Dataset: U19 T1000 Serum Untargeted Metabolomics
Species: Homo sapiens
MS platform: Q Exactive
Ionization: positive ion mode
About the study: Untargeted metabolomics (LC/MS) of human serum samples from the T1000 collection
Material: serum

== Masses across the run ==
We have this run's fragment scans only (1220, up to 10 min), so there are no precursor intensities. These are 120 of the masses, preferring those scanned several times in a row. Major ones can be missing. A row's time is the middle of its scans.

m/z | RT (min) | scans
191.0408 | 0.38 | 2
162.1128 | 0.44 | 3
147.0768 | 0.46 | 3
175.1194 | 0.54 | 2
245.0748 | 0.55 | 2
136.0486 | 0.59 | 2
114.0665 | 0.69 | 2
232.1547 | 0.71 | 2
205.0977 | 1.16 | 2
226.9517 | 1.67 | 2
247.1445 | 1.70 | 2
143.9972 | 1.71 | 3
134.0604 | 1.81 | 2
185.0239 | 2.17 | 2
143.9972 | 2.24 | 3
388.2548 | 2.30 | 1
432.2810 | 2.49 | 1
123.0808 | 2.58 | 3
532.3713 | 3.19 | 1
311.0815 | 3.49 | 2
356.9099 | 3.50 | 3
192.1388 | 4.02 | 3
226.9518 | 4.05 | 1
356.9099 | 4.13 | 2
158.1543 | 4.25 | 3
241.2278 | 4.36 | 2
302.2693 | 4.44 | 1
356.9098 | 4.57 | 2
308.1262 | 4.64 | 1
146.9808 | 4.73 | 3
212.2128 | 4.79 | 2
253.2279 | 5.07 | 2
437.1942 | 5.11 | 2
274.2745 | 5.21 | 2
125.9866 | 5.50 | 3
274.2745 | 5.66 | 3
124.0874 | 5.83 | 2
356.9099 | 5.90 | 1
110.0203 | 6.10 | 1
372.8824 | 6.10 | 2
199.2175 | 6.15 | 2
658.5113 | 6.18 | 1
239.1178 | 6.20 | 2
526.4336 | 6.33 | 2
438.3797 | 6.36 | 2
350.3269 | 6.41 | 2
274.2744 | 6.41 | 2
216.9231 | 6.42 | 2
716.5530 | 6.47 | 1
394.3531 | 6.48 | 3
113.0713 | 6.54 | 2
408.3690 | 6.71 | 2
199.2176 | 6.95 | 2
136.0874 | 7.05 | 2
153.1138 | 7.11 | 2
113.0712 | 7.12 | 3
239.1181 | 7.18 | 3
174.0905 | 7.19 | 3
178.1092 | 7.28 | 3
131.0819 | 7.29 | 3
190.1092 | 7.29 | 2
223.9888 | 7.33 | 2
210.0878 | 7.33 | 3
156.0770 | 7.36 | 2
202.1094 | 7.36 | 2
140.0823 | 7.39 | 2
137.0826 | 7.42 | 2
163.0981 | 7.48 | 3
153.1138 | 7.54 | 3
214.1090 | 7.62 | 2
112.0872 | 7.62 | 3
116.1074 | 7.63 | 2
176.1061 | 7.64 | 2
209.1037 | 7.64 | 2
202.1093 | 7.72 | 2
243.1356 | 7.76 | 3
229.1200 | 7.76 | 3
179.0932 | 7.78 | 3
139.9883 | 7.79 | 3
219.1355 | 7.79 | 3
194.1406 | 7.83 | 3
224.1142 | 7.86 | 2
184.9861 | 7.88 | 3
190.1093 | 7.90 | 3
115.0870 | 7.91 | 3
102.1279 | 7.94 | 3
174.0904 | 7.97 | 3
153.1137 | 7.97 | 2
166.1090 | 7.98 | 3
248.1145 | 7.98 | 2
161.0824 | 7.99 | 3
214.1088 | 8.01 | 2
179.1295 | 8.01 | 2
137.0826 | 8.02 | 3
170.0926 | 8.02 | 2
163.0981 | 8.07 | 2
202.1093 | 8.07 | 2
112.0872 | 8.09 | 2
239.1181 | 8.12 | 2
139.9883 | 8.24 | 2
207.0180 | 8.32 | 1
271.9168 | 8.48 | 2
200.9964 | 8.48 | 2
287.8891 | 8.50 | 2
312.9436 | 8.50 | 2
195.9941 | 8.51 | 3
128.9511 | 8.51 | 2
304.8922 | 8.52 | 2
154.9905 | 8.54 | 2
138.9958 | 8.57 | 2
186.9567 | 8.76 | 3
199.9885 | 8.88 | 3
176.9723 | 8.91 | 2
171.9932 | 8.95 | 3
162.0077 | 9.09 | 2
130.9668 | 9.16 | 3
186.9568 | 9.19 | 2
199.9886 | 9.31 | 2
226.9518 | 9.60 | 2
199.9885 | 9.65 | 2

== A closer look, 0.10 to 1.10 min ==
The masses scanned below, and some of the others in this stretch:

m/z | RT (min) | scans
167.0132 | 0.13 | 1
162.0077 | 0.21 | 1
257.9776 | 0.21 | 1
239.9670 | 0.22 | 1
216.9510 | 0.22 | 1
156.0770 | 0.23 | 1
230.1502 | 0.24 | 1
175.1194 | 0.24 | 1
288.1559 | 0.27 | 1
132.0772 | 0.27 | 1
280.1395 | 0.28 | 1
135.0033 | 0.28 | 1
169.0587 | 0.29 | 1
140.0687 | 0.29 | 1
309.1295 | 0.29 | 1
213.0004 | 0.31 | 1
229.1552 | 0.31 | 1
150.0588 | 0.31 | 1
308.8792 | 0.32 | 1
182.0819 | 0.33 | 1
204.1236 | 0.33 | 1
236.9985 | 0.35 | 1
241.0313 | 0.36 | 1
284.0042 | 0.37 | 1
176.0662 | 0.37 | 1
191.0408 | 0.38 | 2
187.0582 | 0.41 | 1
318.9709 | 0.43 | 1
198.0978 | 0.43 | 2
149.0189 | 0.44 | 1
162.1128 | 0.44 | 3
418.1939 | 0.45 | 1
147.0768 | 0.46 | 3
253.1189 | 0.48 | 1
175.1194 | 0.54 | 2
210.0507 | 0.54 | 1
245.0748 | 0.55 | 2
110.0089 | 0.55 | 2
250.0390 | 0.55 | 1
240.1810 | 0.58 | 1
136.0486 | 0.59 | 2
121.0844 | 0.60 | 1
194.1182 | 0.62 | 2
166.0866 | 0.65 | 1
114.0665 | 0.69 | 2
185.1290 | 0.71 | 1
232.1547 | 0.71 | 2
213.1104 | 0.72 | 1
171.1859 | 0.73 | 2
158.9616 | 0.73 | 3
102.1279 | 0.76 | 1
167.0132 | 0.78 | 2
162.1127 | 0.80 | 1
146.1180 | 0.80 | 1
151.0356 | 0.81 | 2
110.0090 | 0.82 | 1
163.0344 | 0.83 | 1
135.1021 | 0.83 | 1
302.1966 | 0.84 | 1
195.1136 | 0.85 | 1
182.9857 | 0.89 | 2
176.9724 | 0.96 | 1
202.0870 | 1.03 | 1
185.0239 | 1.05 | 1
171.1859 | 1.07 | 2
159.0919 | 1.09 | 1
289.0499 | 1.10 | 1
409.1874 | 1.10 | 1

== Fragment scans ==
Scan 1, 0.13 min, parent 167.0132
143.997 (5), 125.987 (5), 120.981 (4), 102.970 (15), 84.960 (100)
Reads as inorganic or metal-containing ion.

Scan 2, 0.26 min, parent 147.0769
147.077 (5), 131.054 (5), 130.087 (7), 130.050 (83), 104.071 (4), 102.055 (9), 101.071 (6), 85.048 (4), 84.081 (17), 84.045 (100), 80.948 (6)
[M+H]+ of Glutamine (C5H10N2O3); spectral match. NC(=O)CCC(N)C(=O)O.
Peaks: m/z 84.045 C4H6NO+ (loss of CH5NO2) | m/z 101.071 C4H9N2O+ (loss of CH2O2) | m/z 102.055 C4H8NO2+ (loss of CH3NO) | m/z 130.050 C5H8NO3+ (loss of NH3) | m/z 147.077 precursor

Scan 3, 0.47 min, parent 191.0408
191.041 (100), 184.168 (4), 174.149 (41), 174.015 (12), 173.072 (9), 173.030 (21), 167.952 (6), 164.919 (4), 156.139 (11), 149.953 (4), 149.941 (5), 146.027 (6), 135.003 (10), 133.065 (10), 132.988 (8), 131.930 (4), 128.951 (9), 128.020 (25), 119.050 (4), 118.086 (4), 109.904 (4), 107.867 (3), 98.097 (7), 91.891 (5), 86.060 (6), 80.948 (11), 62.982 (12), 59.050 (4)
This mass peaks at the same time as that of scan 2, and together they fit one molecule, C5H10N2O3, as [M+H]+ there and [M+2Na-H]+ here. Without that clue: Mass differences fit NH3 to 174.015, H2O to 173.030.

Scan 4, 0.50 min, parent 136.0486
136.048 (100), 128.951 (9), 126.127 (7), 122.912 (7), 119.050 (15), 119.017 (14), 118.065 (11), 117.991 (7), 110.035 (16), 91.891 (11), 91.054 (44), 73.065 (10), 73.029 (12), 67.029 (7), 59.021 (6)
By mass alone: 73.065 C4H9O+, 73.029 C3H5O2+, 67.029 C3H3N2+.

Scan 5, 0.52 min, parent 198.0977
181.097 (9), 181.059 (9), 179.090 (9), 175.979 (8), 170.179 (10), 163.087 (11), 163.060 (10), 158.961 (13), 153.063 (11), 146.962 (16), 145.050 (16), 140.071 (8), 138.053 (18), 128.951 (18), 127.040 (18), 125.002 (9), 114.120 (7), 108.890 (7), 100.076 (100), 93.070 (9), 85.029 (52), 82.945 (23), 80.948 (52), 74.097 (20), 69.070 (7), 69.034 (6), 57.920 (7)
Best ion formula, uncertain: C6H16NO6+.
Peaks: m/z 69.034 C4H5O+ | m/z 69.070 C5H9+ | m/z 85.029 C4H5O2+ | m/z 127.040 C6H7O3+ | m/z 145.050 C6H9O4+ (loss of 2 H2O + NH3) | m/z 163.060 C6H11O5+ (loss of H2O + NH3)

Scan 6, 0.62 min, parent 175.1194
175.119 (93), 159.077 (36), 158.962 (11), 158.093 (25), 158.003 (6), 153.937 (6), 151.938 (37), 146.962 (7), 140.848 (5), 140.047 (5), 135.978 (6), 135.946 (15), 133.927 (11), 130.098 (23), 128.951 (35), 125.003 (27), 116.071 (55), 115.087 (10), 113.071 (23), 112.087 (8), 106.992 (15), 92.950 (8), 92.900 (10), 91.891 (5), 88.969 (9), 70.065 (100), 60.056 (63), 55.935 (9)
Likely Arginine, NC(N)=NCCCC(N)C(=O)O (C6H14N4O2, [M+H]+). Class: Carboxylic acids and derivatives.
Chance of each structure for C6H14N4O2 [M+H]+: Arginine, NC(N)=NCCCC(N)C(=O)O 0.82 | something else 0.18
Peaks: m/z 70.065 C4H8N+ | m/z 112.087 C5H10N3+ (loss of CH5NO2) | m/z 113.071 C5H9N2O+ (loss of CH6N2O) | m/z 115.087 C5H11N2O+ (loss of CH4N2O) | m/z 116.071 C5H10NO2+ (*CCCC(N)C(=O)O) | m/z 130.098 C5H12N3O+ (loss of CH3NO) | m/z 158.093 C6H12N3O2+ (loss of NH3) | m/z 175.119 precursor

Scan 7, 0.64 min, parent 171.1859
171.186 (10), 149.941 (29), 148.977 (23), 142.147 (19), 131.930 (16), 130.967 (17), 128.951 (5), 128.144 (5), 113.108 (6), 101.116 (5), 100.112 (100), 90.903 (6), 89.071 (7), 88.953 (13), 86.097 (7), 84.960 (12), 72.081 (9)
Ion C10H23N2+, likely [M+H]+ of C10H22N2; structure open.
Chance of each structure for C10H22N2 [M+H]+: N,N,N',N'-tetraethylethene-1,2-diamine, CCN(C=CN(CC)CC)CC 0.17 | something else 0.83
Peaks: m/z 72.081 C4H10N+ (loss of C6H13N) | m/z 86.097 C5H12N+ (loss of C5H11N) | m/z 100.112 C6H14N+ (loss of C4H9N) | m/z 113.108 C6H13N2+ (loss of C4H10) | m/z 128.144 C8H18N+ (loss of C2H5N) | m/z 171.186 precursor

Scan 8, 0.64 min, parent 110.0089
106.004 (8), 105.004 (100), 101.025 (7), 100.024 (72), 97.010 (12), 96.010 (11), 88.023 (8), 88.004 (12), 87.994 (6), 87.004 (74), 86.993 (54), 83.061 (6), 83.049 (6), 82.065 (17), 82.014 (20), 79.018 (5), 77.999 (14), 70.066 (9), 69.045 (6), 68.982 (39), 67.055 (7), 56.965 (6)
Likely magnesium adduct ion: MgC3H4NO2+.

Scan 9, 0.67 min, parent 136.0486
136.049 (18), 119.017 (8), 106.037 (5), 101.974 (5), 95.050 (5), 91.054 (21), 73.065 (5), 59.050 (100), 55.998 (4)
Best ion formula, uncertain: C4H7N3NaO+. This ion alone may not settle the call.
Peaks: m/z 59.050 C3H7O+ (loss of CN3Na) | m/z 106.037 C3H5N3Na+ (loss of CH2O) | m/z 136.049 precursor

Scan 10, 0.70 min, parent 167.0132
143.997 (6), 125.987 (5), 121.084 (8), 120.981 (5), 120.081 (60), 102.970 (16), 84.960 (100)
Likely calcium adduct ion: CaC5H7N2O2+.

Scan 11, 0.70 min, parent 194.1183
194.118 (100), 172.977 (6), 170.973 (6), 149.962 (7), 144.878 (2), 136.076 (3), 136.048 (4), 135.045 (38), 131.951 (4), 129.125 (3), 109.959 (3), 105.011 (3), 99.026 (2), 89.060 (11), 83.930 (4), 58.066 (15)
Best ion formula, uncertain: C11H16NO2+.
Chance of each structure for C11H16NO2 [M]+: (3-carboxyphenyl)methyl-trimethylazanium, C[N+](C)(C)Cc1cccc(C(=O)O)c1 0.40 | (4-carboxyphenyl)methyl-trimethylazanium, C[N+](C)(C)Cc1ccc(C(=O)O)cc1 0.05 | something else 0.55
Peaks: m/z 58.066 C3H8N+ | m/z 135.045 C8H7O2+ (loss of C3H9N) | m/z 136.076 C8H10NO+ (loss of C3H6O) | m/z 194.118 precursor

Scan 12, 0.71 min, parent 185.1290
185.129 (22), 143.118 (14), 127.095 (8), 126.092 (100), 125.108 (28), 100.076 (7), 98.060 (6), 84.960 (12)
Tentatively N-[3-(2-oxopyrrolidin-1-yl)propyl]acetamide, CC(=O)NCCCN1CCCC1=O (C9H16N2O2, [M+H]+).
Chance of each structure for C9H16N2O2 [M+H]+: N-[3-(2-oxopyrrolidin-1-yl)propyl]acetamide, CC(=O)NCCCN1CCCC1=O 0.51 | something else 0.49
Peaks: m/z 98.060 C5H8NO+ (loss of C4H9NO) | m/z 100.076 C5H10NO+ (loss of C4H7NO) | m/z 125.108 C7H13N2+ (loss of C2H4O2) | m/z 126.092 C7H12NO+ (loss of C2H5NO) | m/z 143.118 C7H15N2O+ (loss of C2H2O) | m/z 185.129 precursor

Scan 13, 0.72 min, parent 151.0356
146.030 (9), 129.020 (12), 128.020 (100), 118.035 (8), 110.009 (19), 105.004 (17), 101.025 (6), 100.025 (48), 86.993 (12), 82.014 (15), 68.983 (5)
Likely magnesium adduct ion: MgC5H7N2O2+.

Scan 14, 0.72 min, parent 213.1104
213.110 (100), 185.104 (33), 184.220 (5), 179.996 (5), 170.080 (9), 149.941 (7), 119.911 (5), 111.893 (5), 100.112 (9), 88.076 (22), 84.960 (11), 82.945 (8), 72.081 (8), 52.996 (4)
By mass alone: 88.076 C4H10NO+, 72.081 C4H10N+.

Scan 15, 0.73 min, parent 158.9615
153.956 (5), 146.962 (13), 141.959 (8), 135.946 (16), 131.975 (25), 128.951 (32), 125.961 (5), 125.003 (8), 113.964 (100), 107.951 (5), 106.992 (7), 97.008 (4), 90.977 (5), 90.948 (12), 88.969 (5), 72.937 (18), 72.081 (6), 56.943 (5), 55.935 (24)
Reads as salt cluster ion.

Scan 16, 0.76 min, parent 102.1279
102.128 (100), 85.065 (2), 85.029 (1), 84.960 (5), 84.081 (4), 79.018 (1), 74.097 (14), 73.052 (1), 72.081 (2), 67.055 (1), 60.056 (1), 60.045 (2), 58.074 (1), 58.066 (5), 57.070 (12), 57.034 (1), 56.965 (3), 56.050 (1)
Tentatively Triethylamine, CCN(CC)CC (C6H15N, [M+H]+). Class: Organonitrogen compounds.
Chance of each structure for C6H15N [M+H]+: Triethylamine, CCN(CC)CC 0.70 | N,N-dimethylbutylamine, CCCCN(C)C 0.03 | something else 0.27
Peaks: m/z 57.070 C4H9+ (loss of C2H7N) | m/z 58.066 C3H8N+ (loss of C3H8) | m/z 72.081 C4H10N+ (loss of C2H6) | m/z 74.097 C4H12N+ (loss of C2H4) | m/z 102.128 precursor

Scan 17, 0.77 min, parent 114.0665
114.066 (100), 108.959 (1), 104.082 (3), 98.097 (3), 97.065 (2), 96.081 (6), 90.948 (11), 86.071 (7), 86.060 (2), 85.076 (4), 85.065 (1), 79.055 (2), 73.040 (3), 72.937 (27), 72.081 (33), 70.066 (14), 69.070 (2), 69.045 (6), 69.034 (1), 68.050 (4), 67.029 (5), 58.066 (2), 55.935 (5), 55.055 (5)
Best ion formula, uncertain: C4H8N3O+.

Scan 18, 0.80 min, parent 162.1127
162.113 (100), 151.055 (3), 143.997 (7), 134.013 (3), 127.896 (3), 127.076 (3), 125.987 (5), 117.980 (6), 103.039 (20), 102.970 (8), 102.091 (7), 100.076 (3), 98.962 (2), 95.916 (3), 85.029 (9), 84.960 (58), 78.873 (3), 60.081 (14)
The ion is C7H16NO3+.

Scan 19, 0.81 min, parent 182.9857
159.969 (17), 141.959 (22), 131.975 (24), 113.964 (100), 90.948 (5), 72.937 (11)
Reads as inorganic or metal-containing ion.

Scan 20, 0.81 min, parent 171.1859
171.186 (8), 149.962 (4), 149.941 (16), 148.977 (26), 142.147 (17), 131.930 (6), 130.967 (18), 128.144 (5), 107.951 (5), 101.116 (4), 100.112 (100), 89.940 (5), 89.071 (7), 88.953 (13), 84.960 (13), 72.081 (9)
Ion C10H23N2+, likely [M+H]+ of C10H22N2; structure open.
Chance of each structure for C10H22N2 [M+H]+: N,N,N',N'-tetraethylethene-1,2-diamine, CCN(C=CN(CC)CC)CC 0.17 | something else 0.83
Peaks: m/z 72.081 C4H10N+ (loss of C6H13N) | m/z 100.112 C6H14N+ (loss of C4H9N) | m/z 128.144 C8H18N+ (loss of C2H5N) | m/z 171.186 precursor

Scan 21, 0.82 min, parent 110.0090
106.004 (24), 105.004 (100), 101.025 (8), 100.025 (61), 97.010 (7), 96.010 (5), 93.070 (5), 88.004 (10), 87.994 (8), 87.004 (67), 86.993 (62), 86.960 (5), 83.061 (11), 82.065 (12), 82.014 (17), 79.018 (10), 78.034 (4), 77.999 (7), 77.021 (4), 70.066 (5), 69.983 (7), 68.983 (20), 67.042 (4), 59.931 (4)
Likely magnesium adduct ion: MgC3H4NO2+.

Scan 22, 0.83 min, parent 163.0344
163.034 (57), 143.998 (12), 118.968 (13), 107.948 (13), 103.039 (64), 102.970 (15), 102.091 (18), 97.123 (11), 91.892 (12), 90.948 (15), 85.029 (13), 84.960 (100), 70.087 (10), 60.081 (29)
By mass alone: 85.029 C4H5O2+.

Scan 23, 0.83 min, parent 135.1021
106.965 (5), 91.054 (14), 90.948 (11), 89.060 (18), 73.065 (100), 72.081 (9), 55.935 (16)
Likely 2-(2-Ethoxyethoxy)ethanol, CCOCCOCCO (C6H14O3, [M+H]+). Class: Organooxygen compounds.
Chance of each structure for C6H14O3 [M+H]+: 2-(2-Ethoxyethoxy)ethanol, CCOCCOCCO 0.81 | something else 0.19
Peaks: m/z 73.065 C4H9O+ (*CCOCC) | m/z 89.060 C4H9O2+ (loss of C2H6O)

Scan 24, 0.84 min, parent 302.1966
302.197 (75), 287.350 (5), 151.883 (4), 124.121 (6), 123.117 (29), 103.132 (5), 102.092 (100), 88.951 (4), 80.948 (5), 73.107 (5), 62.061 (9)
Tentatively CC1(C)CC(OC(=O)CCC(=O)O)CC(C)(C)N1CCO (C15H27NO5, [M+H]+).
Chance of each structure for C15H27NO5 [M+H]+: CC1(C)CC(OC(=O)CCC(=O)O)CC(C)(C)N1CCO 0.70 | something else 0.30
Peaks: m/z 62.061 C2H8NO+ | m/z 102.092 C5H12NO+ | m/z 123.117 C9H15+ | m/z 302.197 precursor

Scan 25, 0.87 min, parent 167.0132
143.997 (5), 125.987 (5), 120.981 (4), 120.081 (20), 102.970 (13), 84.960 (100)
Likely calcium adduct ion: CaC5H7N2O2+.

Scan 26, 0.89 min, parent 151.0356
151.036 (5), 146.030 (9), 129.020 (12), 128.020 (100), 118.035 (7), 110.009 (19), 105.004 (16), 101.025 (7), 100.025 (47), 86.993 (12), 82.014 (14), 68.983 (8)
Likely magnesium adduct ion: MgC5H7N2O2+.

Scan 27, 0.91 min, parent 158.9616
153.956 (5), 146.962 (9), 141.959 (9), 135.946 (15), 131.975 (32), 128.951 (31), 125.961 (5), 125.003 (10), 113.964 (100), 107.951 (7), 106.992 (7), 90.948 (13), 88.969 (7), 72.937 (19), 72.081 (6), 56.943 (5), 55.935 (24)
Reads as salt cluster ion.

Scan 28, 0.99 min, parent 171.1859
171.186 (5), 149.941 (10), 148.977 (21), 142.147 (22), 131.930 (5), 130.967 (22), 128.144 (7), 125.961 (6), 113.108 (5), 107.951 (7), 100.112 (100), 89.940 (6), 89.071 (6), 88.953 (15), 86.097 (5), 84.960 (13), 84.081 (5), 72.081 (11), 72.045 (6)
Ion C10H23N2+, likely [M+H]+ of C10H22N2; structure open.
Chance of each structure for C10H22N2 [M+H]+: N,N,N',N'-tetraethylethene-1,2-diamine, CCN(C=CN(CC)CC)CC 0.17 | something else 0.83
Peaks: m/z 72.081 C4H10N+ (loss of C6H13N) | m/z 84.081 C5H10N+ (loss of C5H13N) | m/z 86.097 C5H12N+ (loss of C5H11N) | m/z 100.112 C6H14N+ (loss of C4H9N) | m/z 113.108 C6H13N2+ (loss of C4H10) | m/z 128.144 C8H18N+ (loss of C2H5N) | m/z 171.186 precursor

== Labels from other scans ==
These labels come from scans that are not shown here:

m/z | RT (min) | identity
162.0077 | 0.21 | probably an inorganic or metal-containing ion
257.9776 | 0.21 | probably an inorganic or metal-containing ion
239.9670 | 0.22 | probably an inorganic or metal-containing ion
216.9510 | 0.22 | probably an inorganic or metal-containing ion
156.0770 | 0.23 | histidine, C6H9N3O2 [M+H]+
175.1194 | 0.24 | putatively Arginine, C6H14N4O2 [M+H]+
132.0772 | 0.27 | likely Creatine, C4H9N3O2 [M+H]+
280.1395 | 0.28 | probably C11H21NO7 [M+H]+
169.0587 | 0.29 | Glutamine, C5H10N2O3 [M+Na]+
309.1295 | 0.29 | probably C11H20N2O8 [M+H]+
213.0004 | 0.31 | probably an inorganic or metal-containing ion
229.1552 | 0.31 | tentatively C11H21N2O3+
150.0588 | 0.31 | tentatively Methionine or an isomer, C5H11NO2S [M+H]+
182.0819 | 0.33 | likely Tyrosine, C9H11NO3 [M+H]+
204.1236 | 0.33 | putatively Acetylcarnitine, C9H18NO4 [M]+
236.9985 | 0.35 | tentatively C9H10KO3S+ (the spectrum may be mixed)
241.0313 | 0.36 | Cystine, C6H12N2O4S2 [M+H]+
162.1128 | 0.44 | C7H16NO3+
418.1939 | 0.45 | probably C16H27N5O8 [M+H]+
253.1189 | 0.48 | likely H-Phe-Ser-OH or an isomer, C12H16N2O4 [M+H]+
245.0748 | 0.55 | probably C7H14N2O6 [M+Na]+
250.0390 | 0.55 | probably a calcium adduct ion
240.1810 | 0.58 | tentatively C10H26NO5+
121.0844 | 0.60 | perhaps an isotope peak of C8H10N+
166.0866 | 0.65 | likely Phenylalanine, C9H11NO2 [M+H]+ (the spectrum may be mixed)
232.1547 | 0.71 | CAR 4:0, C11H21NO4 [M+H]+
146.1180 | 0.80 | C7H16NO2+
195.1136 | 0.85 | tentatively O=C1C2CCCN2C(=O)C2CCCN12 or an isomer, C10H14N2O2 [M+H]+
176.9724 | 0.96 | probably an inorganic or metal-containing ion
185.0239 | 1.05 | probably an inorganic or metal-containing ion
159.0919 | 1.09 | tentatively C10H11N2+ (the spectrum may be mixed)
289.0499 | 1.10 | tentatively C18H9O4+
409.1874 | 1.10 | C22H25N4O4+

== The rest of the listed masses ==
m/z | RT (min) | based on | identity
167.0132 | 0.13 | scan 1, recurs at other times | probably an inorganic or metal-containing ion (perhaps background, or a peak's tail)
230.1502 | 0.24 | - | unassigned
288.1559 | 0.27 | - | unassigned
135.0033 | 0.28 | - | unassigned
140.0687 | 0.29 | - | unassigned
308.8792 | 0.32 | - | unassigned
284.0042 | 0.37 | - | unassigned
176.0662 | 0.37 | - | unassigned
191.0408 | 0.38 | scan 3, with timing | probably [M+2Na-H]+ of the molecule that gives 147.0768 (putatively Glutamine)
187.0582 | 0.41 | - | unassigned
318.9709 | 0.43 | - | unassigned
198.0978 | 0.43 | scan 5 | tentatively C6H16NO6+
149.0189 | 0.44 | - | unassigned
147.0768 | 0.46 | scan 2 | putatively Glutamine, C5H10N2O3 [M+H]+
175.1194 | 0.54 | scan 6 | likely Arginine, C6H14N4O2 [M+H]+
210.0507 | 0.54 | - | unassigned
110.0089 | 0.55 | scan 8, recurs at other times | probably a magnesium adduct ion (perhaps background, or a peak's tail)
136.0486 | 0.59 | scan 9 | tentatively C4H7N3NaO+
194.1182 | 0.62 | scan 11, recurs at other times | tentatively C11H16NO2+ (perhaps background, or a peak's tail)
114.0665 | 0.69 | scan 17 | tentatively C4H8N3O+
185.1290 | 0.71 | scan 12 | tentatively N-[3-(2-oxopyrrolidin-1-yl)propyl]acetamide, C9H16N2O2 [M+H]+
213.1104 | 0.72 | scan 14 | unassigned
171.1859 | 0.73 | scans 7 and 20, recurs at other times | probably C10H22N2 [M+H]+ (perhaps background, or a peak's tail)
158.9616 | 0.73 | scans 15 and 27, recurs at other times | probably a salt cluster ion (perhaps background, or a peak's tail)
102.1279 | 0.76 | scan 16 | tentatively Triethylamine, C6H15N [M+H]+, usually a lab contaminant
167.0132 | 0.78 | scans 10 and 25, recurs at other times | probably a calcium adduct ion (perhaps background, or a peak's tail)
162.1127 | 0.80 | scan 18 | probably C7H16NO3+
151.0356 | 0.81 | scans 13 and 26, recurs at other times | probably a magnesium adduct ion (perhaps background, or a peak's tail)
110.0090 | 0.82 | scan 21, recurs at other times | probably a magnesium adduct ion (perhaps background, or a peak's tail)
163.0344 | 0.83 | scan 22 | unassigned
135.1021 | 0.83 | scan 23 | likely 2-(2-Ethoxyethoxy)ethanol, C6H14O3 [M+H]+, usually a lab contaminant
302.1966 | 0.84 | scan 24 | tentatively CC1(C)CC(OC(=O)CCC(=O)O)CC(C)(C)N1CCO, C15H27NO5 [M+H]+, usually a lab contaminant
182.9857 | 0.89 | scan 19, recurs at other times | probably an inorganic or metal-containing ion (perhaps background, or a peak's tail)
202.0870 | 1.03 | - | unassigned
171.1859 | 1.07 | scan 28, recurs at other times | probably C10H22N2 [M+H]+ (perhaps background, or a peak's tail)

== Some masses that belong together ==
- At 0.46 min, 2 masses probably come from one molecule, putatively Glutamine (C5H10N2O3): 147.0768 [M+H]+ and 191.0408 [M+2Na-H]+.